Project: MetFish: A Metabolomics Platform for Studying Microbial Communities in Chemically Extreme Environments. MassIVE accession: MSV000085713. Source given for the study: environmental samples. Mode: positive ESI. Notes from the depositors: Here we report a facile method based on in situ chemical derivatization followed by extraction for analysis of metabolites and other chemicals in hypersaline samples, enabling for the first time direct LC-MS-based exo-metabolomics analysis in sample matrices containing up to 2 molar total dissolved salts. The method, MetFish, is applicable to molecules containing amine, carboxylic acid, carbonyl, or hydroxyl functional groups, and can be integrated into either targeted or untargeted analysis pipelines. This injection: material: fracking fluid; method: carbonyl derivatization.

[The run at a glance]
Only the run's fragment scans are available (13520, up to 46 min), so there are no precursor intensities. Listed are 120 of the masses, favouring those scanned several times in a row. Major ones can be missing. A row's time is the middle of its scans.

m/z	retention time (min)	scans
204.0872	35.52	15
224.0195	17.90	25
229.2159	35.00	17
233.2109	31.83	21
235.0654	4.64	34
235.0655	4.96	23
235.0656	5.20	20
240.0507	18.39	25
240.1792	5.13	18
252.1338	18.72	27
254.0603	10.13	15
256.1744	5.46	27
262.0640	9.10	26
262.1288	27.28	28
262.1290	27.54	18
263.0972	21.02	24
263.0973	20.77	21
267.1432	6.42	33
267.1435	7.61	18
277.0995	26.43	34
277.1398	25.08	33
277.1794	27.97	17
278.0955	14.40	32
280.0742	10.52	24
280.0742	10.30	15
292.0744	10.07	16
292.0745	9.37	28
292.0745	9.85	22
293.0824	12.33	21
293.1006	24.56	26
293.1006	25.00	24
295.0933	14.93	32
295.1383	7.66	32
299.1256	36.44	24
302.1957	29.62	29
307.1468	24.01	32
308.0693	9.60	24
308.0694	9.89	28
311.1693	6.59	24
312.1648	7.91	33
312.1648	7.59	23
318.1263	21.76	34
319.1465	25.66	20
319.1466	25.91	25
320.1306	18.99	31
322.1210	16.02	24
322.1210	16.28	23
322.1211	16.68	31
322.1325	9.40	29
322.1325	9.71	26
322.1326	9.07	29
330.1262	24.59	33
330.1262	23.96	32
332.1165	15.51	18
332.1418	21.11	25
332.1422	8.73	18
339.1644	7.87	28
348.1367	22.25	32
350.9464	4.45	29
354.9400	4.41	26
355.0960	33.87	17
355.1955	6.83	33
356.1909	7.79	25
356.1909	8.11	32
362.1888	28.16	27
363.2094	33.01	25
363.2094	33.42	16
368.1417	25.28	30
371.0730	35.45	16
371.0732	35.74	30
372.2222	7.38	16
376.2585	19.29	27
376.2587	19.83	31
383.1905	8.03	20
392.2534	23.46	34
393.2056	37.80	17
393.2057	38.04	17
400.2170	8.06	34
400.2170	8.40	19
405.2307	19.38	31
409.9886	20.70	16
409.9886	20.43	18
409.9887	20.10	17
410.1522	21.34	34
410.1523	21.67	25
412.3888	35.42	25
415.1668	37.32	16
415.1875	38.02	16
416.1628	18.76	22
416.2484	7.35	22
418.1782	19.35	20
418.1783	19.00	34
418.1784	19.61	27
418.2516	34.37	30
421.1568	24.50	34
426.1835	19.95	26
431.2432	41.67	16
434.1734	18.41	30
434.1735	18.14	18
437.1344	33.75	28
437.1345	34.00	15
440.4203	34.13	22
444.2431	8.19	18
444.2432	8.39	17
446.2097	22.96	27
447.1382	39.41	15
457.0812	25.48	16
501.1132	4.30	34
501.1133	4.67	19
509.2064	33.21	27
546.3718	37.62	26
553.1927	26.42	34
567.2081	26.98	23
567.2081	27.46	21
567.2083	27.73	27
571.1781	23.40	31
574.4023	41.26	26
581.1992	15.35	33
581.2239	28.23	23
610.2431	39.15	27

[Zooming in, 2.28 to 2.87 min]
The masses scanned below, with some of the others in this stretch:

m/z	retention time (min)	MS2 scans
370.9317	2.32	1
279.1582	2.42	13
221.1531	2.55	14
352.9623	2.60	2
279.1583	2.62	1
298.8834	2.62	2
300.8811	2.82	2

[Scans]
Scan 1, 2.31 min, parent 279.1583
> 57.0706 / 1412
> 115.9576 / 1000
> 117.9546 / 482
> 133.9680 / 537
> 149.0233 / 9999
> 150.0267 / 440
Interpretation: Likely formula C16H22O4 ([M+H]+, ion C16H23O4+). Class: Benzene and substituted derivatives.
Possible structures for C16H22O4 [M+H]+ (probability): Dibutyl phthalate, CCCCOC(=O)c1ccccc1C(=O)OCCCC 0.16 | Diisobutyl phthalate, CC(C)COC(=O)c1ccccc1C(=O)OCC(C)C 0.13 | Octyl hydrogen phthalate, CCCCCCCCOC(=O)c1ccccc1C(=O)O 0.03 | something else 0.68
Assigned peaks: 149.0233 = C8H5O3+ | 57.0706 = C4H9+

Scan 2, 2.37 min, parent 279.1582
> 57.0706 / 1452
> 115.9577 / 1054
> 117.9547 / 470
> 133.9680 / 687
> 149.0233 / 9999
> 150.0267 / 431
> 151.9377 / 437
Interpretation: Likely formula C16H22O4 ([M+H]+, ion C16H23O4+). Class: Benzene and substituted derivatives.
Possible structures for C16H22O4 [M+H]+ (probability): Dibutyl phthalate, CCCCOC(=O)c1ccccc1C(=O)OCCCC 0.21 | Diisobutyl phthalate, CC(C)COC(=O)c1ccccc1C(=O)OCC(C)C 0.13 | 2-Methyl butyl propyl phthalate, CCCOC(=O)c1ccccc1C(=O)OCC(C)CC 0.05 | Octyl hydrogen phthalate, CCCCCCCCOC(=O)c1ccccc1C(=O)O 0.04 | something else 0.57
Assigned peaks: 149.0233 = C8H5O3+ | 57.0706 = C4H9+

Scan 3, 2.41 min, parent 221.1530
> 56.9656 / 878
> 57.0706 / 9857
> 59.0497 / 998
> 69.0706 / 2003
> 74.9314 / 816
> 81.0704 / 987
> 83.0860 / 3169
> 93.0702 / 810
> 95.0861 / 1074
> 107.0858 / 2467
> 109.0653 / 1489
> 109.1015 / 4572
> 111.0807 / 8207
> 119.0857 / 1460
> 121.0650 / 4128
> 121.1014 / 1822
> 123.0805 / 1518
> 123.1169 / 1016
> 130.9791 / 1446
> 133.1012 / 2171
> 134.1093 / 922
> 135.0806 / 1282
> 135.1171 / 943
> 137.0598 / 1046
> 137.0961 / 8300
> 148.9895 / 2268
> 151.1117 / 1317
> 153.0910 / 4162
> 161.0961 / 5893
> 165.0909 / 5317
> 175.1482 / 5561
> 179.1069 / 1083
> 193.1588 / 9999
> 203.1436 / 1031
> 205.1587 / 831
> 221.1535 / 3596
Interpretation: Ion formula C14H21O2+; adduct and structure open.
Assigned peaks: 221.1535 = C14H21O2+ precursor | 203.1436 = C14H19O+ | 193.1588 = C13H21O+ | 179.1069 = C11H15O2+ | 175.1482 = C13H19+ | 165.0909 = C10H13O2+ | 161.0961 = C11H13O+ | 153.0910 = C9H13O2+ | 151.1117 = C10H15O+ | 137.0961 = C9H13O+ | 137.0598 = C8H9O2+ | 135.1171 = C10H15+ | 135.0806 = C9H11O+ | 133.1012 = C10H13+ | 123.1169 = C9H15+ | 123.0805 = C8H11O+ | 121.1014 = C9H13+ | 121.0650 = C8H9O+ | 119.0857 = C9H11+ | 111.0807 = C7H11O+ | 109.1015 = C8H13+ | 109.0653 = C7H9O+ | 107.0858 = C8H11+ | 95.0861 = C7H11+ | 93.0702 = C7H9+ | 83.0860 = C6H11+ | 81.0704 = C6H9+ | 69.0706 = C5H9+ | 59.0497 = C3H7O+ | 57.0706 = C4H9+

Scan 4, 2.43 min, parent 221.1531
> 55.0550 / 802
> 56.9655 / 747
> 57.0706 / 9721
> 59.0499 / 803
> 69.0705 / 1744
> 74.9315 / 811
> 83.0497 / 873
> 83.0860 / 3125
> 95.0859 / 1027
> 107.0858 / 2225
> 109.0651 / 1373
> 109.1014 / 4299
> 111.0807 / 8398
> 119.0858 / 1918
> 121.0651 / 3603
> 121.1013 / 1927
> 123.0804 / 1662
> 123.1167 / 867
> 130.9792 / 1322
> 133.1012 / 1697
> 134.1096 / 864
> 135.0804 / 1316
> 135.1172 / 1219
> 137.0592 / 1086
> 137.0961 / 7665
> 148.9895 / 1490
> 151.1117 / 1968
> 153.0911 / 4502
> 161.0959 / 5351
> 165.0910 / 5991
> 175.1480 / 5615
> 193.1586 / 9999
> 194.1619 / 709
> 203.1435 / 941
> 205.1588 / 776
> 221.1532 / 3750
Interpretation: Ion formula C14H21O2+; adduct and structure open.
Assigned peaks: 221.1532 = C14H21O2+ precursor | 203.1435 = C14H19O+ | 193.1586 = C13H21O+ | 175.1480 = C13H19+ | 165.0910 = C10H13O2+ | 161.0959 = C11H13O+ | 153.0911 = C9H13O2+ | 151.1117 = C10H15O+ | 137.0961 = C9H13O+ | 137.0592 = C8H9O2+ | 135.1172 = C10H15+ | 135.0804 = C9H11O+ | 133.1012 = C10H13+ | 123.1167 = C9H15+ | 123.0804 = C8H11O+ | 121.1013 = C9H13+ | 121.0651 = C8H9O+ | 119.0858 = C9H11+ | 111.0807 = C7H11O+ | 109.1014 = C8H13+ | 109.0651 = C7H9O+ | 107.0858 = C8H11+ | 95.0859 = C7H11+ | 83.0860 = C6H11+ | 83.0497 = C5H7O+ | 69.0705 = C5H9+ | 59.0499 = C3H7O+ | 57.0706 = C4H9+ | 55.0550 = C4H7+

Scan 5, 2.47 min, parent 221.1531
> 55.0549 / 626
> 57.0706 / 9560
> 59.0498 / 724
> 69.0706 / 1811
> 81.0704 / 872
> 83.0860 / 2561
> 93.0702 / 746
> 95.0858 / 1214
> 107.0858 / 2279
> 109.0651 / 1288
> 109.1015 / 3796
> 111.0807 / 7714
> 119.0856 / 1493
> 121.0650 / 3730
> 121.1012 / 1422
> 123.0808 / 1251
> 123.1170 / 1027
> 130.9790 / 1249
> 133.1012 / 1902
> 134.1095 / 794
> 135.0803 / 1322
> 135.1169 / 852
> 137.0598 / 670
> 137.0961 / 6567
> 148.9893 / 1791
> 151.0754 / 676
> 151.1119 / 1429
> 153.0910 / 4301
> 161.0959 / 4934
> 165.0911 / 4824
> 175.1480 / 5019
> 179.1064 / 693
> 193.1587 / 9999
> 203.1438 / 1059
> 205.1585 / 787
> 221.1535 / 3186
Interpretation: Ion formula C14H21O2+; adduct and structure open.
Assigned peaks: 221.1535 = C14H21O2+ precursor | 203.1438 = C14H19O+ | 193.1587 = C13H21O+ | 179.1064 = C11H15O2+ | 175.1480 = C13H19+ | 165.0911 = C10H13O2+ | 161.0959 = C11H13O+ | 153.0910 = C9H13O2+ | 151.1119 = C10H15O+ | 151.0754 = C9H11O2+ | 137.0961 = C9H13O+ | 137.0598 = C8H9O2+ | 135.1169 = C10H15+ | 135.0803 = C9H11O+ | 133.1012 = C10H13+ | 123.1170 = C9H15+ | 123.0808 = C8H11O+ | 121.1012 = C9H13+ | 121.0650 = C8H9O+ | 119.0856 = C9H11+ | 111.0807 = C7H11O+ | 109.1015 = C8H13+ | 109.0651 = C7H9O+ | 107.0858 = C8H11+ | 95.0858 = C7H11+ | 93.0702 = C7H9+ | 83.0860 = C6H11+ | 81.0704 = C6H9+ | 69.0706 = C5H9+ | 59.0498 = C3H7O+ | 57.0706 = C4H9+ | 55.0549 = C4H7+

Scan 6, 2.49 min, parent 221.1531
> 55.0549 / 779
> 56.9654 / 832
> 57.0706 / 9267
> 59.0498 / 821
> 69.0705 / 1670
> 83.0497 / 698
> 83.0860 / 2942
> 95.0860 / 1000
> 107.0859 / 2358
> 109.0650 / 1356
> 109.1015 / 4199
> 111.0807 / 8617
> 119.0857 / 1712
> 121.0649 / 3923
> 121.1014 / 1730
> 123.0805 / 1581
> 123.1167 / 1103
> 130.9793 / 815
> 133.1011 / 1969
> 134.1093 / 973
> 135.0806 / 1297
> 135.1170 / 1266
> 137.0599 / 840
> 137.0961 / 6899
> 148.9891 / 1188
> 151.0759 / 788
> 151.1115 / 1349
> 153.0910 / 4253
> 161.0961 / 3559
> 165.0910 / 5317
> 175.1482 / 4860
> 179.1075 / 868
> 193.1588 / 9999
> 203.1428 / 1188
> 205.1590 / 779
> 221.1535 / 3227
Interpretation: Ion formula C14H21O2+; adduct and structure open.
Assigned peaks: 221.1535 = C14H21O2+ precursor | 203.1428 = C14H19O+ | 193.1588 = C13H21O+ | 179.1075 = C11H15O2+ | 175.1482 = C13H19+ | 165.0910 = C10H13O2+ | 161.0961 = C11H13O+ | 153.0910 = C9H13O2+ | 151.1115 = C10H15O+ | 151.0759 = C9H11O2+ | 137.0961 = C9H13O+ | 137.0599 = C8H9O2+ | 135.1170 = C10H15+ | 135.0806 = C9H11O+ | 133.1011 = C10H13+ | 123.1167 = C9H15+ | 123.0805 = C8H11O+ | 121.1014 = C9H13+ | 121.0649 = C8H9O+ | 119.0857 = C9H11+ | 111.0807 = C7H11O+ | 109.1015 = C8H13+ | 109.0650 = C7H9O+ | 107.0859 = C8H11+ | 95.0860 = C7H11+ | 83.0860 = C6H11+ | 83.0497 = C5H7O+ | 69.0705 = C5H9+ | 59.0498 = C3H7O+ | 57.0706 = C4H9+ | 55.0549 = C4H7+

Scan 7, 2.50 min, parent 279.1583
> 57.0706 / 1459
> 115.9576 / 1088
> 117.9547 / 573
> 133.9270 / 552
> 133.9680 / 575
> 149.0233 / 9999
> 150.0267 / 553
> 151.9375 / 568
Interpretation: Likely formula C16H22O4 ([M+H]+, ion C16H23O4+). Class: Benzene and substituted derivatives.
Possible structures for C16H22O4 [M+H]+ (probability): Dibutyl phthalate, CCCCOC(=O)c1ccccc1C(=O)OCCCC 0.09 | Diisobutyl phthalate, CC(C)COC(=O)c1ccccc1C(=O)OCC(C)C 0.08 | something else 0.83
Assigned peaks: 149.0233 = C8H5O3+ | 57.0706 = C4H9+

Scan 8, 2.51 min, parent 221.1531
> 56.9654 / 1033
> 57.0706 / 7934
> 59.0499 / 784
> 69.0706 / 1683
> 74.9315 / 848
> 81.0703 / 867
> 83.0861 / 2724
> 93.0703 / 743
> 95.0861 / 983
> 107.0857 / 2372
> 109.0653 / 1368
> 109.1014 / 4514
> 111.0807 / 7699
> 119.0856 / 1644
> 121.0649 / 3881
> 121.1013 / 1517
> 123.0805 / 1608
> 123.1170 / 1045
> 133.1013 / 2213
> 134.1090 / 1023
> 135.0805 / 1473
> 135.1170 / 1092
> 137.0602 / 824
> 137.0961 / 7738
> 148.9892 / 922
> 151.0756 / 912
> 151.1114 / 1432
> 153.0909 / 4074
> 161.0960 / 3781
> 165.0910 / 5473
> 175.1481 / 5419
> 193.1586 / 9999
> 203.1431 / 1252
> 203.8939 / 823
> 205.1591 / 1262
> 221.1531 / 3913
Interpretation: Ion formula C14H21O2+; adduct and structure open.
Assigned peaks: 221.1531 = C14H21O2+ precursor | 203.1431 = C14H19O+ | 193.1586 = C13H21O+ | 175.1481 = C13H19+ | 165.0910 = C10H13O2+ | 161.0960 = C11H13O+ | 153.0909 = C9H13O2+ | 151.1114 = C10H15O+ | 151.0756 = C9H11O2+ | 137.0961 = C9H13O+ | 137.0602 = C8H9O2+ | 135.1170 = C10H15+ | 135.0805 = C9H11O+ | 133.1013 = C10H13+ | 123.1170 = C9H15+ | 123.0805 = C8H11O+ | 121.1013 = C9H13+ | 121.0649 = C8H9O+ | 119.0856 = C9H11+ | 111.0807 = C7H11O+ | 109.1014 = C8H13+ | 109.0653 = C7H9O+ | 107.0857 = C8H11+ | 95.0861 = C7H11+ | 93.0703 = C7H9+ | 83.0861 = C6H11+ | 81.0703 = C6H9+ | 69.0706 = C5H9+ | 59.0499 = C3H7O+ | 57.0706 = C4H9+

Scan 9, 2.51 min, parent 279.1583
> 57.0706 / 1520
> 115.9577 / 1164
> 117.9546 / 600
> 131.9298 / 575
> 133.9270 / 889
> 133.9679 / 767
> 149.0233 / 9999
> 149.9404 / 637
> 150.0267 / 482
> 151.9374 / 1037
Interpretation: Likely formula C16H22O4 ([M+H]+, ion C16H23O4+). Class: Benzene and substituted derivatives.
Possible structures for C16H22O4 [M+H]+ (probability): Dibutyl phthalate, CCCCOC(=O)c1ccccc1C(=O)OCCCC 0.09 | Diisobutyl phthalate, CC(C)COC(=O)c1ccccc1C(=O)OCC(C)C 0.06 | something else 0.85
Assigned peaks: 149.0233 = C8H5O3+ | 57.0706 = C4H9+

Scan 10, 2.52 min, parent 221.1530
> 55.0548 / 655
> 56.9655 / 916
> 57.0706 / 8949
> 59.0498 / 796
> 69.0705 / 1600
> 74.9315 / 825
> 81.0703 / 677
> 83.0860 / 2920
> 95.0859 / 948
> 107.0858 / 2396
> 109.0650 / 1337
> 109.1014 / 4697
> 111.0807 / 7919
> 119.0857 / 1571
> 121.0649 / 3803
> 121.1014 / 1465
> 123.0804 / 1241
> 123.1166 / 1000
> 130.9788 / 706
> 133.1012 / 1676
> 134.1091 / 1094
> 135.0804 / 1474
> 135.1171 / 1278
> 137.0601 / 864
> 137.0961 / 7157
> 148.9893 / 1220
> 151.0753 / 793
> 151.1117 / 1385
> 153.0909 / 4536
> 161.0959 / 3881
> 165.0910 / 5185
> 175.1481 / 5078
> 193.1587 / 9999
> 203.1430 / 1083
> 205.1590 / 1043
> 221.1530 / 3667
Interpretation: Ion formula C14H21O2+; adduct and structure open.
Assigned peaks: 221.1530 = C14H21O2+ precursor | 203.1430 = C14H19O+ | 193.1587 = C13H21O+ | 175.1481 = C13H19+ | 165.0910 = C10H13O2+ | 161.0959 = C11H13O+ | 153.0909 = C9H13O2+ | 151.1117 = C10H15O+ | 151.0753 = C9H11O2+ | 137.0961 = C9H13O+ | 137.0601 = C8H9O2+ | 135.1171 = C10H15+ | 135.0804 = C9H11O+ | 133.1012 = C10H13+ | 123.1166 = C9H15+ | 123.0804 = C8H11O+ | 121.1014 = C9H13+ | 121.0649 = C8H9O+ | 119.0857 = C9H11+ | 111.0807 = C7H11O+ | 109.1014 = C8H13+ | 109.0650 = C7H9O+ | 107.0858 = C8H11+ | 95.0859 = C7H11+ | 83.0860 = C6H11+ | 81.0703 = C6H9+ | 69.0705 = C5H9+ | 59.0498 = C3H7O+ | 57.0706 = C4H9+ | 55.0548 = C4H7+

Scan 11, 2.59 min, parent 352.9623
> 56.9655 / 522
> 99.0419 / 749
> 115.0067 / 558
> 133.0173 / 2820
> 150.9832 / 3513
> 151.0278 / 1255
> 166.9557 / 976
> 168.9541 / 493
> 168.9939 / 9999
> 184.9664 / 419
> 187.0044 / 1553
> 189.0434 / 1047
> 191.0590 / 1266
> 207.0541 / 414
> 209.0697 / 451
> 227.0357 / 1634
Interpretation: Likely calcium adduct ion: CaC7H9N2O10S+.

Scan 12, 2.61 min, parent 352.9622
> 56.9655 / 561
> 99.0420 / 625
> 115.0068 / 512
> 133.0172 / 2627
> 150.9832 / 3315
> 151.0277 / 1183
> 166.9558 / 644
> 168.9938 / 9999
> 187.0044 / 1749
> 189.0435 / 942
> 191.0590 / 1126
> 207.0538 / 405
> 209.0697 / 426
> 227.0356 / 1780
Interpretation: Likely calcium adduct ion: CaC7H9N2O10S+.

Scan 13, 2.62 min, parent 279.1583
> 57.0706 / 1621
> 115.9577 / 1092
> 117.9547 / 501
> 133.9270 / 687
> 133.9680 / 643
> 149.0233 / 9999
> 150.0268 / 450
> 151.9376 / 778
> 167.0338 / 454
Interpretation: Likely formula C16H22O4 ([M+H]+, ion C16H23O4+). Class: Benzene and substituted derivatives.
Possible structures for C16H22O4 [M+H]+ (probability): Diisobutyl phthalate, CC(C)COC(=O)c1ccccc1C(=O)OCC(C)C 0.09 | Octyl hydrogen phthalate, CCCCCCCCOC(=O)c1ccccc1C(=O)O 0.08 | Dibutyl phthalate, CCCCOC(=O)c1ccccc1C(=O)OCCCC 0.05 | MEHP, CCCCC(CC)COC(=O)c1ccccc1C(=O)O 0.04 | something else 0.74
Assigned peaks: 167.0338 = C8H7O4+ | 149.0233 = C8H5O3+ | 57.0706 = C4H9+

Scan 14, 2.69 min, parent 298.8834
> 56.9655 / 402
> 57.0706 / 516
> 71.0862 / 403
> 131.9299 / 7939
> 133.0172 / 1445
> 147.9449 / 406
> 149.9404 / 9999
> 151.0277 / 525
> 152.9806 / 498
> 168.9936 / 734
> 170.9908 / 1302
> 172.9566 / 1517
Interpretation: Likely inorganic or metal-containing ion.

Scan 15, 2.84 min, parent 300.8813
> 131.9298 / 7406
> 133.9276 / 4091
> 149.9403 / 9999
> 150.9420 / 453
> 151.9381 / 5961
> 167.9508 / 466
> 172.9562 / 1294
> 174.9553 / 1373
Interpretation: Likely inorganic or metal-containing ion.

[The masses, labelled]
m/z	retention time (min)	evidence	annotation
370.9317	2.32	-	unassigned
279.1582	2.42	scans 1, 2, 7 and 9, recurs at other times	probably C16H22O4 [M+H]+ (perhaps background, or a peak's tail)
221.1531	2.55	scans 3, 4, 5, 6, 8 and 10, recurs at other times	C14H21O2+ (perhaps background, or a peak's tail)
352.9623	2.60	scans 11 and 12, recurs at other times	probably a calcium adduct ion (perhaps background, or a peak's tail)
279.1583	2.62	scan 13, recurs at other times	probably C16H22O4 [M+H]+ (perhaps background, or a peak's tail)
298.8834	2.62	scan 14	probably an inorganic or metal-containing ion
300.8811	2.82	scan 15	probably an inorganic or metal-containing ion